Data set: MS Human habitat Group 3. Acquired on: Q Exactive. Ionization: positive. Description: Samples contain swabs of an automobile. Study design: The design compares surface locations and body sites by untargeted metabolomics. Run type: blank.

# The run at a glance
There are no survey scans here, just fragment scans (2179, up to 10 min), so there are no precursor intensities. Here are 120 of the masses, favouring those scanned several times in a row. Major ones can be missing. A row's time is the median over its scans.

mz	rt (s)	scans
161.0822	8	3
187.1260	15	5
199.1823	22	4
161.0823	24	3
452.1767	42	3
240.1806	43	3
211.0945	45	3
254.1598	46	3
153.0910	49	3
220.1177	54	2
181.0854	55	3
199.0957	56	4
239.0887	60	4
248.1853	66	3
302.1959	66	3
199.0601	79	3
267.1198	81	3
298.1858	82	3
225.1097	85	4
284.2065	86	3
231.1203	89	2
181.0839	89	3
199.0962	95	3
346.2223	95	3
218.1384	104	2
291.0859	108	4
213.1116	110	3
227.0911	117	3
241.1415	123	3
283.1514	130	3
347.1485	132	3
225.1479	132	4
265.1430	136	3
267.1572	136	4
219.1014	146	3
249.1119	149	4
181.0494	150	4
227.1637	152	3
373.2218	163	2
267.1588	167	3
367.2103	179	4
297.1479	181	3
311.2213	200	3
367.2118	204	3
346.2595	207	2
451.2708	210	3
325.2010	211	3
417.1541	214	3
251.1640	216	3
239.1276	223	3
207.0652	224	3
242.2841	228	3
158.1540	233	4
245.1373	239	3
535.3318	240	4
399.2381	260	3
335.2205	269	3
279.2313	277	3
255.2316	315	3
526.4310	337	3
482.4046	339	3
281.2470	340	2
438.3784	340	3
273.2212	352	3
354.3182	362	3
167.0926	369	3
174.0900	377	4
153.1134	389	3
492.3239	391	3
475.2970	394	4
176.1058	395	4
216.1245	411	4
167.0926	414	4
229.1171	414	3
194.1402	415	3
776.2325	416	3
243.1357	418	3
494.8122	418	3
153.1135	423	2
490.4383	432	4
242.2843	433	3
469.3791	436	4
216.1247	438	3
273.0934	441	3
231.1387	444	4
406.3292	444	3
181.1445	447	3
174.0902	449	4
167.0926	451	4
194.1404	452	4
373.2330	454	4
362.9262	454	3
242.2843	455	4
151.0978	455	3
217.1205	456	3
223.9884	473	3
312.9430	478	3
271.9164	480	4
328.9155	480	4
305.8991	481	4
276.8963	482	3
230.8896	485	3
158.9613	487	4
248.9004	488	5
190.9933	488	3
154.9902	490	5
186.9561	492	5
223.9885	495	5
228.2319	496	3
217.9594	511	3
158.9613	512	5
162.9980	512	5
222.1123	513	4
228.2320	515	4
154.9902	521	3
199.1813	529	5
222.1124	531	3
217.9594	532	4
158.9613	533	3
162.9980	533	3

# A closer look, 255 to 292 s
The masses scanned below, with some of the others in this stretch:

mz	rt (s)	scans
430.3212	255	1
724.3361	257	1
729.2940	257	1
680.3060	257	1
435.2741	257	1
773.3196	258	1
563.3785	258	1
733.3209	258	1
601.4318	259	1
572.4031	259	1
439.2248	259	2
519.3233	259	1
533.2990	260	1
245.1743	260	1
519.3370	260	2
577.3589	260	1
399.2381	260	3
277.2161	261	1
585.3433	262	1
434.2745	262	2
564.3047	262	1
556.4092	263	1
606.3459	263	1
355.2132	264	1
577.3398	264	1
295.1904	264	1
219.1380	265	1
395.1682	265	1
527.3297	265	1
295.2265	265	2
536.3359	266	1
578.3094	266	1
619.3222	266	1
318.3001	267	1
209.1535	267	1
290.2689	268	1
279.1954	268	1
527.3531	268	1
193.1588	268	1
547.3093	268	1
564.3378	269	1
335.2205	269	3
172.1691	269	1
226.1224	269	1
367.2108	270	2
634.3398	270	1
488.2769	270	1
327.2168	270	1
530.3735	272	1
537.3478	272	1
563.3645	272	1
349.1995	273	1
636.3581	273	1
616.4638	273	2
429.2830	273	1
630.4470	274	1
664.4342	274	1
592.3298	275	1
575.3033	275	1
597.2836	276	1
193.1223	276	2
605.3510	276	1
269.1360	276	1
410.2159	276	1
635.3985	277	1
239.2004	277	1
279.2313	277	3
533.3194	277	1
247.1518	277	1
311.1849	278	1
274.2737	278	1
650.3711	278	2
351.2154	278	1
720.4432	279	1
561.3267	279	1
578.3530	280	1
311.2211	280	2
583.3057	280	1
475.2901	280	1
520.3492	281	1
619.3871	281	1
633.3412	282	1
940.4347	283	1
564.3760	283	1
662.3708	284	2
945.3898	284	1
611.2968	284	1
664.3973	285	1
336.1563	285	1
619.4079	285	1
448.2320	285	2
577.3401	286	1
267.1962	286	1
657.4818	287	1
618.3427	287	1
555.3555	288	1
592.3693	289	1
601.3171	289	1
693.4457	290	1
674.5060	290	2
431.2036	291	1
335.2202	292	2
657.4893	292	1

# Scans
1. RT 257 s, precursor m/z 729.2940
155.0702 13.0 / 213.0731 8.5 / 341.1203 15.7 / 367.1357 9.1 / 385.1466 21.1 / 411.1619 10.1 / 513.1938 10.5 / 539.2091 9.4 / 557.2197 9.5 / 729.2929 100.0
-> Likely formula C32H50O17 ([M+Na]+, ion C32H50NaO17+). Confidence 0.93.
Peak assignments: 155.0702 C8H11O3+; 213.0731 C8H14NaO5+; 341.1203 C14H22NaO8+; 367.1357 C16H24NaO8+; 385.1466 C16H26NaO9+; 411.1619 C18H28NaO9+; 513.1938 C22H34NaO12+; 539.2091 C24H36NaO12+; 557.2197 C24H38NaO13+; 729.2929 C32H50NaO17+ precursor

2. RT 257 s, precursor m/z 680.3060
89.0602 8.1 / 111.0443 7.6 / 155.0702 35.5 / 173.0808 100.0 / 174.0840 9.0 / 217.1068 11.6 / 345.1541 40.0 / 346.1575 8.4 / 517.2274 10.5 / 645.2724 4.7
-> Small ions: 155.0702 C8H11O3+, 111.0443 C6H7O2+, 89.0602 C4H9O2+.

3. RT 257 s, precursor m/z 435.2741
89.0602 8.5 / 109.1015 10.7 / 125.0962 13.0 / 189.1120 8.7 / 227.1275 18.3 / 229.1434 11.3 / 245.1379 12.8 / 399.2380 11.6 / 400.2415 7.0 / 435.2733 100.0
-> The ion is best explained as C25H39O6+.
Peak assignments: 109.1015 C8H13+; 189.1120 C9H17O4+; 227.1275 C12H19O4+; 229.1434 C12H21O4+; 245.1379 C12H21O5+; 435.2733 C25H39O6+ precursor

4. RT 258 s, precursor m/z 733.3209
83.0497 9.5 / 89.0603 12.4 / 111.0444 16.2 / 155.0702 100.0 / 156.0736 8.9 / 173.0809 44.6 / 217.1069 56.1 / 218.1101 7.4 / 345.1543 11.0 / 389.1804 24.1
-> Small ions: 155.0702 C8H11O3+, 111.0444 C6H7O2+, 89.0603 C4H9O2+, 83.0497 C5H7O+. Formula candidates: C41H49O12+ 0.36.

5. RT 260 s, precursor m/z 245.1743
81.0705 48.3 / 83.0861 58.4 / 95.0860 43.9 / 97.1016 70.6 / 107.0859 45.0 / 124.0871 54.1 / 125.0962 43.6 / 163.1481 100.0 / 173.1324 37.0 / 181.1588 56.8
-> [M+H]+ of C13H24O4. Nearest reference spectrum Brassylic acid, O=C(O)CCCCCCCCCCCC(=O)O; the fit is partial, so an isomer is as likely. Shorthand FA 13:1;O2. Branching and double-bond position are not determined by this spectrum. Class: Fatty Acyls.
Peak assignments: 81.0705 C6H9+; 83.0861 C6H11+; 95.0860 C7H11+; 97.1016 C7H13+; 107.0859 C8H11+; 163.1481 C12H19+; 173.1324 C13H17+; 181.1588 C12H21O+ loss of CH2O2 + H2O

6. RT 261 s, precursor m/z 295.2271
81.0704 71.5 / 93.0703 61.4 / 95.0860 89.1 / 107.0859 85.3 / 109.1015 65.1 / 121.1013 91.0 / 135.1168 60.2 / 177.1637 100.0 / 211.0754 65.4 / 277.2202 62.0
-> Likely formula C18H30O3 ([M+H]+, ion C18H31O3+). Confidence 0.92.
Peak assignments: 81.0704 C6H9+; 93.0703 C7H9+; 95.0860 C7H11+; 107.0859 C8H11+; 109.1015 C8H13+; 121.1013 C9H13+; 135.1168 C10H15+; 177.1637 C13H21+

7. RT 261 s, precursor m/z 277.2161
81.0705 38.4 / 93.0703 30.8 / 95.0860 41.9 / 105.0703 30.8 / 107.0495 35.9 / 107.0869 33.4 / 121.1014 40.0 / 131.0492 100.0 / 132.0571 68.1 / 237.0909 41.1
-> Elutes with scan 6, and the two masses fit one molecule, C18H30O3, as [M+H]+ there and [M+H-H2O]+ here. The ion is then C18H29O2+.
Peak assignments: 81.0705 C6H9+; 93.0703 C7H9+; 95.0860 C7H11+; 105.0703 C8H9+; 107.0495 C7H7O+; 121.1014 C9H13+; 131.0492 C9H7O+; 132.0571 C9H8O+•

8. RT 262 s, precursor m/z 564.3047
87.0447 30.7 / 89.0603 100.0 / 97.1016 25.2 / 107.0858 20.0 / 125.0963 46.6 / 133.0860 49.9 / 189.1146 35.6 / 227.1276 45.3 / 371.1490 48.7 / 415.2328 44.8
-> Small ions: 133.0860 C6H13O3+, 107.0858 C8H11+, 97.1016 C7H13+, 89.0603 C4H9O2+, 87.0447 C4H7O2+.

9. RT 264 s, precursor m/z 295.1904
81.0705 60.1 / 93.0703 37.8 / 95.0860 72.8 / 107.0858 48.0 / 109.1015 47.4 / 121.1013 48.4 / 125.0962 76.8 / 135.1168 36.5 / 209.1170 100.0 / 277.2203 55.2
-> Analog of Walleminone (C=C1CC(O)C(O)C(C)C(=O)CC2C1CC2(C)C); mass difference +42.0106, +C2H2O. Likely C17H26O4, observed as [M+H]+. The scaffold is a hypothesis.
Peak assignments: 81.0705 C6H9+; 93.0703 C7H9+; 95.0860 C7H11+; 107.0858 C8H11+; 109.1015 C8H13+; 121.1013 C9H13+; 135.1168 C10H15+; 209.1170 C12H17O3+ loss of C5H10O

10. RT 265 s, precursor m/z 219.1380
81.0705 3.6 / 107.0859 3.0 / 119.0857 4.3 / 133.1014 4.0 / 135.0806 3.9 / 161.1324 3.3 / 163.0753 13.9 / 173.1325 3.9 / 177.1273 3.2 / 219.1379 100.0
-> The ion is C14H19O2+. Confidence 0.99.
Peak assignments: 81.0705 C6H9+; 107.0859 C8H11+; 119.0857 C9H11+; 133.1014 C10H13+ loss of C4H6O2; 135.0806 C9H11O+ loss of C5H8O; 161.1324 C12H17+ loss of C2H2O2; 163.0753 C10H11O2+ loss of C4H8; 173.1325 C13H17+ loss of CH2O2; 177.1273 C12H17O+ loss of C2H2O; 219.1379 C14H19O2+ precursor

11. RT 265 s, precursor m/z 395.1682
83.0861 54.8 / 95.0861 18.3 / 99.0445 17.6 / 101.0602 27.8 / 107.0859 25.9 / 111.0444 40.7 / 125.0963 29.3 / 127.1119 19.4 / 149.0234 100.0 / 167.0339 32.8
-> Small ions: 127.1119 C8H15O+, 111.0444 C6H7O2+, 107.0859 C8H11+, 101.0602 C5H9O2+, 99.0445 C5H7O2+, 95.0861 C7H11+, 83.0861 C6H11+. Formula candidates: C20H27O8+ 0.26.

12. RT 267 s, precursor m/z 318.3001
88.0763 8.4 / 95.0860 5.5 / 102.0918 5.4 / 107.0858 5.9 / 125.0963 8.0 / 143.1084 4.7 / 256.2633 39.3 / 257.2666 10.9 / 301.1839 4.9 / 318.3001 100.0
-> The ion is C18H40NO3+. Confidence 0.97.
Peak assignments: 88.0763 C4H10NO+; 95.0860 C7H11+; 102.0918 C5H12NO+; 107.0858 C8H11+; 256.2633 C16H34NO+ loss of C2H6O2; 318.3001 C18H40NO3+ precursor

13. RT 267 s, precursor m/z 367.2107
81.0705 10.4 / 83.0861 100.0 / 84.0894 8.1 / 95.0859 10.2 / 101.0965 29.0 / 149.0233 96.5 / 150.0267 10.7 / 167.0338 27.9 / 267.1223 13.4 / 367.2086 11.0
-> The ion is C20H31O6+. Confidence 0.93.
Peak assignments: 81.0705 C6H9+; 83.0861 C6H11+; 95.0859 C7H11+; 101.0965 C6H13O+; 149.0233 C8H5O3+; 167.0338 C8H7O4+; 267.1223 C14H19O5+; 367.2086 C20H31O6+ precursor

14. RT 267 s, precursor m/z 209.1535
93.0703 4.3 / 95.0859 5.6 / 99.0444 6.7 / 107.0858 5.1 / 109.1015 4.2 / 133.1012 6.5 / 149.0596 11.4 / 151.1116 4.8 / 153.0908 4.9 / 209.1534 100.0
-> The ion is C13H21O2+. Confidence 0.99.
Peak assignments: 93.0703 C7H9+; 95.0859 C7H11+; 99.0444 C5H7O2+; 107.0858 C8H11+; 109.1015 C8H13+; 133.1012 C10H13+ loss of C3H8O2; 151.1116 C10H15O+ loss of C3H6O; 153.0908 C9H13O2+ loss of C4H8; 209.1534 C13H21O2+ precursor

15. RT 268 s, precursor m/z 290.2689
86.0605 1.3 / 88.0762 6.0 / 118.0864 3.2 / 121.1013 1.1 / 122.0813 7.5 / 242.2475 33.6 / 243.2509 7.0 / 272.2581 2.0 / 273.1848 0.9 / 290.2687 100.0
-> Likely formula C16H35NO3 ([M+H]+, ion C16H36NO3+). Confidence 0.80.
Ranked candidates for C16H35NO3 [M+H]+: N,N-bis(2-hydroxyethyl)dodecan-1-amine oxide, CCCCCCCCCCCC[N+]([O-])(CCO)CCO, p=0.46; not listed, p=0.54
Peak assignments: 88.0762 C4H10NO+; 118.0864 C5H12NO2+; 122.0813 C4H12NO3+; 242.2475 C15H32NO+ loss of CH4O2; 272.2581 C16H34NO2+ loss of H2O; 290.2687 C16H36NO3+ precursor

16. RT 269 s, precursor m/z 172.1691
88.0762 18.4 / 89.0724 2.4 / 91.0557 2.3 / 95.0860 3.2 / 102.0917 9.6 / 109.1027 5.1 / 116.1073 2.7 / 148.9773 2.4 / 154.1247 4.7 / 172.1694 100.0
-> Precursor loses C4H8 to 116.1073. Formula candidates: C10H22NO+ 0.51. If right, neutral C10H21NO, [M+H]+. Under C10H22NO+: fragment formulas: 116.1073 C6H14NO+, 102.0917 C5H12NO+, 95.0860 C7H11+, 88.0762 C4H10NO+.

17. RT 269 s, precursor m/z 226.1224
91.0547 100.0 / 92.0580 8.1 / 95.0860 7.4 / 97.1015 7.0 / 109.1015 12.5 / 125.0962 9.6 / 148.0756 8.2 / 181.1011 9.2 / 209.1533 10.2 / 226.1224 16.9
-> The ion is C15H16NO+. Confidence 1.00.
Peak assignments: 91.0547 C7H7+; 95.0860 C7H11+; 148.0756 C9H10NO+ loss of C6H6; 181.1011 C14H13+ loss of CH3NO; 226.1224 C15H16NO+ precursor

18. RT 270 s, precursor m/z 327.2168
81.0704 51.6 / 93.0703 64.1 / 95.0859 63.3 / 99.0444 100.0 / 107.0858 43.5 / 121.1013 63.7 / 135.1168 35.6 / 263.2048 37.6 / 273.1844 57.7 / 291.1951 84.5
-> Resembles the [M+H-H2O]+ spectrum of FA 18:2;O3 (m/z 311.2217); the precursor differs by +O. That gives C18H31O5+. The link is tentative.
Peak assignments: 81.0704 C6H9+; 93.0703 C7H9+; 95.0859 C7H11+; 99.0444 C5H7O2+; 107.0858 C8H11+; 121.1013 C9H13+; 135.1168 C10H15+; 273.1844 C18H25O2+ loss of 3 H2O; 291.1951 C18H27O3+ loss of 2 H2O

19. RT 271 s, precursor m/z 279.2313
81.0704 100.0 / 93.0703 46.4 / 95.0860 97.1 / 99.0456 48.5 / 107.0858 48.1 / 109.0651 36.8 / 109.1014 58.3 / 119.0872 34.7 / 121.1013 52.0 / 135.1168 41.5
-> Level 3: C18H30O2 | [M+H]+ | FA 18:3 or isomer. The chain is known only by its carbons and double bonds.
Peak assignments: 81.0704 C6H9+; 93.0703 C7H9+; 95.0860 C7H11+; 107.0858 C8H11+; 109.0651 C7H9O+; 109.1014 C8H13+; 121.1013 C9H13+; 135.1168 C10H15+

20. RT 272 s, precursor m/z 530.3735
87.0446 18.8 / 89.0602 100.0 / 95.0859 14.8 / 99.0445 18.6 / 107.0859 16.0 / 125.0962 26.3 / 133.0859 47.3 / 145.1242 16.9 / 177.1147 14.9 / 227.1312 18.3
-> Small ions: 133.0859 C6H13O3+, 107.0859 C8H11+, 99.0445 C5H7O2+, 95.0859 C7H11+, 89.0602 C4H9O2+, 87.0446 C4H7O2+.

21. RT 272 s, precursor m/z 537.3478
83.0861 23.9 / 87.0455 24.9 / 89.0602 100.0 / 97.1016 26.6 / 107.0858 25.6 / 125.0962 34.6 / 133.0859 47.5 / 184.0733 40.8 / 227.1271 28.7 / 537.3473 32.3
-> Small ions: 133.0859 C6H13O3+, 107.0858 C8H11+, 97.1016 C7H13+, 89.0602 C4H9O2+, 83.0861 C6H11+.

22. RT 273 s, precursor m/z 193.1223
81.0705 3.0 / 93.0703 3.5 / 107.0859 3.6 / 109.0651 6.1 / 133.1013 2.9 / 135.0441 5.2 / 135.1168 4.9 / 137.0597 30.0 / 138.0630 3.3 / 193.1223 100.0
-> The ion is C12H17O2+. Confidence 1.00.
Peak assignments: 81.0705 C6H9+; 93.0703 C7H9+; 107.0859 C8H11+ loss of C4H6O2; 109.0651 C7H9O+ loss of C5H8O; 133.1013 C10H13+ loss of C2H4O2; 135.0441 C8H7O2+ loss of C4H10; 135.1168 C10H15+ loss of C2H2O2; 137.0597 C8H9O2+ loss of C4H8; 193.1223 C12H17O2+ precursor

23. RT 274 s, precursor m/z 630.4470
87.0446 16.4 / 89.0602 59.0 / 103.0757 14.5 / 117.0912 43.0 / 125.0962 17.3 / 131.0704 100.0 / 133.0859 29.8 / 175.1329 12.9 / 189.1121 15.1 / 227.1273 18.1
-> Small ions: 133.0859 C6H13O3+, 131.0704 C6H11O3+, 117.0912 C6H13O2+, 103.0757 C5H11O2+, 89.0602 C4H9O2+, 87.0446 C4H7O2+.

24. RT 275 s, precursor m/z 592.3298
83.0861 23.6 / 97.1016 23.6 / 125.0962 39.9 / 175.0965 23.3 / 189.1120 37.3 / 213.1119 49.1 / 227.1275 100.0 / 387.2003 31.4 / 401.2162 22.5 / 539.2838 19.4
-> Tentative composition C28H50NO12+.
Peak assignments: 83.0861 C6H11+; 97.1016 C7H13+; 175.0965 C8H15O4+; 189.1120 C9H17O4+; 213.1119 C11H17O4+; 227.1275 C12H19O4+; 387.2003 C19H31O8+; 401.2162 C20H33O8+; 539.2838 C28H43O10+ loss of 2 H2O + NH3

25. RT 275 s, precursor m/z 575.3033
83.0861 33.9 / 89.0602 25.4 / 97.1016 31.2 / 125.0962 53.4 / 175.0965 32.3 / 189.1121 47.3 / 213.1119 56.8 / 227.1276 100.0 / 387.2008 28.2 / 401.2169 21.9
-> Tentative composition C28H47O12+.
Peak assignments: 83.0861 C6H11+; 89.0602 C4H9O2+; 97.1016 C7H13+; 175.0965 C8H15O4+; 189.1121 C9H17O4+; 213.1119 C11H17O4+; 227.1276 C12H19O4+; 387.2008 C19H31O8+; 401.2169 C20H33O8+

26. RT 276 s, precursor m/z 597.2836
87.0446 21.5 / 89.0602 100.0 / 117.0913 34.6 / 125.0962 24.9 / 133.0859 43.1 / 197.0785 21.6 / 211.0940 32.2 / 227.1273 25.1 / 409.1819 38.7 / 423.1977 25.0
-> Small ions: 133.0859 C6H13O3+, 117.0913 C6H13O2+, 89.0602 C4H9O2+, 87.0446 C4H7O2+.

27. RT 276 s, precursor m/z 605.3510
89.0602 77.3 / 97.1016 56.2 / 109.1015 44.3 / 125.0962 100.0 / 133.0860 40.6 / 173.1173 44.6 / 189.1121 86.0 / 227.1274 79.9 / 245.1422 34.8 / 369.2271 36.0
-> Tentative composition C30H53O12+. Confidence 0.51.
Peak assignments: 89.0602 C4H9O2+; 97.1016 C7H13+; 109.1015 C8H13+; 133.0860 C6H13O3+; 173.1173 C9H17O3+; 189.1121 C9H17O4+; 227.1274 C12H19O4+; 369.2271 C20H33O6+

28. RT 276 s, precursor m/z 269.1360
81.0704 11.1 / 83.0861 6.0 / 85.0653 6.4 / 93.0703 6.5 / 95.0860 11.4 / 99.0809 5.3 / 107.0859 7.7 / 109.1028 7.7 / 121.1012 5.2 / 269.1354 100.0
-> Tentative composition C12H22NaO5+. Confidence 0.56.
Peak assignments: 81.0704 C6H9+; 83.0861 C6H11+; 85.0653 C5H9O+; 93.0703 C7H9+; 95.0860 C7H11+; 99.0809 C6H11O+; 107.0859 C8H11+; 121.1012 C9H13+; 269.1354 C12H22NaO5+ precursor

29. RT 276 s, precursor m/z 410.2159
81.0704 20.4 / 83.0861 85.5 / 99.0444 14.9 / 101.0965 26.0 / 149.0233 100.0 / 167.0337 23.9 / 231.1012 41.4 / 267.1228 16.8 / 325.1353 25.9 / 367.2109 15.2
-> Likely metal adduct ion. Confidence 0.52.

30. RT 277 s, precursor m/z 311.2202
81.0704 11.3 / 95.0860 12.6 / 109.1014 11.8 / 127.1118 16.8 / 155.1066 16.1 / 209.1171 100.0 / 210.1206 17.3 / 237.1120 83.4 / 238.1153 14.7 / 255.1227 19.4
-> The ion is C18H31O4+. Confidence 0.99.
Peak assignments: 81.0704 C6H9+; 95.0860 C7H11+; 109.1014 C8H13+; 127.1118 C8H15O+; 155.1066 C9H15O2+; 209.1171 C12H17O3+

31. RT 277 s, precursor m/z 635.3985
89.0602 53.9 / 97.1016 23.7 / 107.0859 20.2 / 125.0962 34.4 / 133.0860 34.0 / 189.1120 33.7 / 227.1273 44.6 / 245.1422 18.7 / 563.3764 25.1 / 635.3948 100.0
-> Tentative composition C30H60NaO12+. This ion alone may not settle the call. Confidence 0.55.
Peak assignments: 89.0602 C4H9O2+; 97.1016 C7H13+; 107.0859 C8H11+; 133.0860 C6H13O3+; 189.1120 C9H17O4+; 227.1273 C12H19O4+; 563.3764 C27H56NaO10+ loss of C3H4O2; 635.3948 C30H60NaO12+ precursor

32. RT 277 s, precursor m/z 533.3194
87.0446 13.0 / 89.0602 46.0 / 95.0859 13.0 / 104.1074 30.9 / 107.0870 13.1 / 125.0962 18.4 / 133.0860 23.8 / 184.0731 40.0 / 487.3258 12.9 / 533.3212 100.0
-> Small ions: 133.0860 C6H13O3+, 104.1074 C5H14NO+, 95.0859 C7H11+, 89.0602 C4H9O2+, 87.0446 C4H7O2+.

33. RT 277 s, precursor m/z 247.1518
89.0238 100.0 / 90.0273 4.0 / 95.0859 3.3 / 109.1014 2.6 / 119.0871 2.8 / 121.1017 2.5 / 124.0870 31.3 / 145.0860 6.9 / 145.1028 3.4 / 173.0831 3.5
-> Small ions: 124.0870 C6H10N3+.

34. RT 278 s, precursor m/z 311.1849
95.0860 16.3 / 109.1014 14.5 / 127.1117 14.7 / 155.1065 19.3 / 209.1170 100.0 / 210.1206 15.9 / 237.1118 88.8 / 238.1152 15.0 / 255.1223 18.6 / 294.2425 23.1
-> Likely formula C17H26O5 ([M+H]+, ion C17H27O5+). Confidence 0.87.
Peak assignments: 95.0860 C7H11+; 109.1014 C8H13+; 127.1117 C8H15O+; 155.1065 C9H15O2+; 209.1170 C12H17O3+; 237.1118 C13H17O4+ loss of C4H10O; 255.1223 C13H19O5+ loss of C4H8

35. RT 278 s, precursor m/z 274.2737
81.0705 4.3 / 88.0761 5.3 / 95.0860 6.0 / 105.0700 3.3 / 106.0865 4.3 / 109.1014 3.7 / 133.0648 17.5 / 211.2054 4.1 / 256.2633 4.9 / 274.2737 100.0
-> The ion is C16H36NO2+. Confidence 1.00.
Peak assignments: 81.0705 C6H9+; 95.0860 C7H11+; 109.1014 C8H13+; 211.2054 C14H27O+; 256.2633 C16H34NO+ loss of H2O; 274.2737 C16H36NO2+ precursor

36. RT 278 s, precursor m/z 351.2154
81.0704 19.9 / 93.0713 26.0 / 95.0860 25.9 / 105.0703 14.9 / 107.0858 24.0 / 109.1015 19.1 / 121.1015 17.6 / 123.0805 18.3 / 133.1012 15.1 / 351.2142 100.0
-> Tentative composition C18H32NaO5+. Confidence 0.58.
Peak assignments: 81.0704 C6H9+; 95.0860 C7H11+; 105.0703 C8H9+; 107.0858 C8H11+; 109.1015 C8H13+; 121.1015 C9H13+; 133.1012 C10H13+; 351.2142 C18H32NaO5+ precursor

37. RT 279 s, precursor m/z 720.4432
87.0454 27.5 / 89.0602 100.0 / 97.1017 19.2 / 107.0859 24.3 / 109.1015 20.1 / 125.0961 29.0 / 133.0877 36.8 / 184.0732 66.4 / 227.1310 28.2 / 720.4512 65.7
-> Small ions: 109.1015 C8H13+, 107.0859 C8H11+, 97.1017 C7H13+, 89.0602 C4H9O2+.

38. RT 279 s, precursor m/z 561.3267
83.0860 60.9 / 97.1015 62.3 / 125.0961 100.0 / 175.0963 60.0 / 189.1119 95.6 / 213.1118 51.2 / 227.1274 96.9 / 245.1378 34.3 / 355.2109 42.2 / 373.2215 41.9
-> Tentative composition C28H49O11+.
Peak assignments: 83.0860 C6H11+; 97.1015 C7H13+; 175.0963 C8H15O4+; 189.1119 C9H17O4+; 213.1118 C11H17O4+; 227.1274 C12H19O4+; 245.1378 C12H21O5+; 355.2109 C19H31O6+; 373.2215 C19H33O7+

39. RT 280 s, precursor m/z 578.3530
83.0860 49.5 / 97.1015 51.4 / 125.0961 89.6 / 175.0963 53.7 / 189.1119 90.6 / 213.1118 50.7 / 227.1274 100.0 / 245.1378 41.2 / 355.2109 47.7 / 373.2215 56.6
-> Tentative composition C28H52NO11+.
Peak assignments: 83.0860 C6H11+; 97.1015 C7H13+; 175.0963 C8H15O4+; 189.1119 C9H17O4+; 213.1118 C11H17O4+; 227.1274 C12H19O4+; 245.1378 C12H21O5+; 355.2109 C19H31O6+; 373.2215 C19H33O7+

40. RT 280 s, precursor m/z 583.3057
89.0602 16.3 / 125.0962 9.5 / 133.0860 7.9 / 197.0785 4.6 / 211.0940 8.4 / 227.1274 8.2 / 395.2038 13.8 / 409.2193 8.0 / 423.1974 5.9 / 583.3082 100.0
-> Tentative composition C28H48NaO11+.
Peak assignments: 89.0602 C4H9O2+; 133.0860 C6H13O3+; 197.0785 C8H14NaO4+; 211.0940 C9H16NaO4+; 227.1274 C12H19O4+; 395.2038 C19H32NaO7+; 409.2193 C20H34NaO7+; 583.3082 C28H48NaO11+ precursor

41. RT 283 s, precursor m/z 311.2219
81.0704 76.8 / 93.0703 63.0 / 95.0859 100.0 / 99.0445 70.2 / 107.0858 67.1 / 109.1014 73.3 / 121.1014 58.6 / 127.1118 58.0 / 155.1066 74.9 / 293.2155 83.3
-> The ion is C18H31O4+. Confidence 1.00.
Peak assignments: 81.0704 C6H9+; 93.0703 C7H9+; 95.0859 C7H11+; 99.0445 C5H7O2+; 107.0858 C8H11+; 109.1014 C8H13+; 121.1014 C9H13+; 127.1118 C8H15O+; 155.1066 C9H15O2+

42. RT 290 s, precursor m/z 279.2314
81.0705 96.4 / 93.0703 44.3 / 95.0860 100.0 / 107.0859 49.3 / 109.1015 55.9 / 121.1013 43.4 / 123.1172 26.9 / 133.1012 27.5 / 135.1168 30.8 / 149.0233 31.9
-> C18H30O2, seen as [M+H]+: FA 18:3. Double-bond position and branching are not determined.
Peak assignments: 81.0705 C6H9+; 93.0703 C7H9+; 95.0860 C7H11+; 107.0859 C8H11+; 109.1015 C8H13+; 121.1013 C9H13+; 123.1172 C9H15+; 133.1012 C10H13+; 135.1168 C10H15+

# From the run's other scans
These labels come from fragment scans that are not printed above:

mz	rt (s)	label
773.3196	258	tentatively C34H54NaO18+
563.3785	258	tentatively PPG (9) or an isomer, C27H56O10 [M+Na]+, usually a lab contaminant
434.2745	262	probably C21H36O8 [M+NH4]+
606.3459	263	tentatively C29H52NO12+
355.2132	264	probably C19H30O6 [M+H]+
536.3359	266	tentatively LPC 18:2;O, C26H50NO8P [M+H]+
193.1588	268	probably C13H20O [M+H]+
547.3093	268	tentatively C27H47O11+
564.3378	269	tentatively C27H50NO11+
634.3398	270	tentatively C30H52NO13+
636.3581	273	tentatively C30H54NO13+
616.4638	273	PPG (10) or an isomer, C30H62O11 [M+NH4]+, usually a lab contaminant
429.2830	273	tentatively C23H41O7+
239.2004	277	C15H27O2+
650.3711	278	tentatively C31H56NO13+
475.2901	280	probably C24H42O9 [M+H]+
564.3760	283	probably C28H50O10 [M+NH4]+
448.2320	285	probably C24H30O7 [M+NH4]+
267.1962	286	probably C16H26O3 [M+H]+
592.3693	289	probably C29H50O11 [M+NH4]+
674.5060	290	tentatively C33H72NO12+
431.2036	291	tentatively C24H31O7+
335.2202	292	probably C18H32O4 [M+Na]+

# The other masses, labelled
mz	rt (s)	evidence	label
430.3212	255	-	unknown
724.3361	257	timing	probably [M+NH4]+ of the molecule that gives 729.2940 (C32H50O17)
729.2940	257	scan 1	probably C32H50O17 [M+Na]+
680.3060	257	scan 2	unknown
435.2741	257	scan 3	C25H39O6+
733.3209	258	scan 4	unknown
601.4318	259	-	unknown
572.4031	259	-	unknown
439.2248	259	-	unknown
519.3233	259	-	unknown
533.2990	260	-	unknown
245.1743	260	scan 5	tentatively Brassylic acid or an isomer, C13H24O4 [M+H]+, usually a lab contaminant
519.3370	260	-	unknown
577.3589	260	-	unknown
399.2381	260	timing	probably [M+H-H2O]+ of the molecule that gives 434.2745 (C21H36O8)
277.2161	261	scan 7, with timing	probably [M+H-H2O]+ of the molecule that gives 295.2265 (C18H30O3)
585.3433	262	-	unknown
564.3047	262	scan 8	unknown
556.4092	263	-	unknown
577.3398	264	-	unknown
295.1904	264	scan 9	probably C17H26O4 [M+H]+
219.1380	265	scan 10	C14H19O2+
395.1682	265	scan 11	unknown
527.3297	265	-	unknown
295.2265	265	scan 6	probably C18H30O3 [M+H]+
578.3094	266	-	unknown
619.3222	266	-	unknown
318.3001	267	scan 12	C18H40NO3+
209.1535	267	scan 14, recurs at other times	C13H21O2+ (perhaps background, or a peak's tail)
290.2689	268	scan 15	probably C16H35NO3 [M+H]+
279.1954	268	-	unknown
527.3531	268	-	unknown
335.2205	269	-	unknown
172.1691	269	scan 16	unknown
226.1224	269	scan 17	C15H16NO+
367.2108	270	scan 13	C20H31O6+
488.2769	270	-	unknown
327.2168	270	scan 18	C18H31O5+
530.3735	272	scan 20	unknown
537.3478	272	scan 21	unknown
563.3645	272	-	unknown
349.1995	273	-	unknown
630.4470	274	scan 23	unknown
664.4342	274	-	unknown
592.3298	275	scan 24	tentatively C28H50NO12+
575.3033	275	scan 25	tentatively C28H47O12+
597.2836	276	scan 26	unknown
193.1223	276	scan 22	C12H17O2+
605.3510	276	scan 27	tentatively C30H53O12+
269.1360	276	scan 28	tentatively C12H22NaO5+
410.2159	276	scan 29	probably a metal adduct ion
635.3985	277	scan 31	tentatively C30H60NaO12+
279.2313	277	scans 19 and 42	putatively FA 18:3, C18H30O2 [M+H]+
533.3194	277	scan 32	unknown
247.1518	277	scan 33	unknown
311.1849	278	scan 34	probably C17H26O5 [M+H]+
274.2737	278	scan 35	C16H36NO2+
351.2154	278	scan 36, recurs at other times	tentatively C18H32NaO5+ (perhaps background, or a peak's tail)
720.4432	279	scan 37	unknown
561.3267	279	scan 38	tentatively C28H49O11+
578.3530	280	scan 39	tentatively C28H52NO11+
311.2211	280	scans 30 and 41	C18H31O4+
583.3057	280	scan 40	tentatively C28H48NaO11+
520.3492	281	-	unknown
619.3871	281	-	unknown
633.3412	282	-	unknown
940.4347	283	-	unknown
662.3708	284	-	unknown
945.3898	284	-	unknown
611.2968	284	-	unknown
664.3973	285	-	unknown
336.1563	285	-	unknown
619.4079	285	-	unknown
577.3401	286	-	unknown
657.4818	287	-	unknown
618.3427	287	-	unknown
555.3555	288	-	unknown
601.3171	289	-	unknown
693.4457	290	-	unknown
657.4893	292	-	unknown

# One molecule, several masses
- At 257 s, 2 masses probably come from one molecule, C32H50O17: 729.2940 [M+Na]+ and 724.3361 [M+NH4]+.
- At 262 s, 2 masses probably come from one molecule, C21H36O8: 434.2745 [M+NH4]+ and 399.2381 [M+H-H2O]+.
- At 265 s, 2 masses probably come from one molecule, C18H30O3: 295.2265 [M+H]+ and 277.2161 [M+H-H2O]+.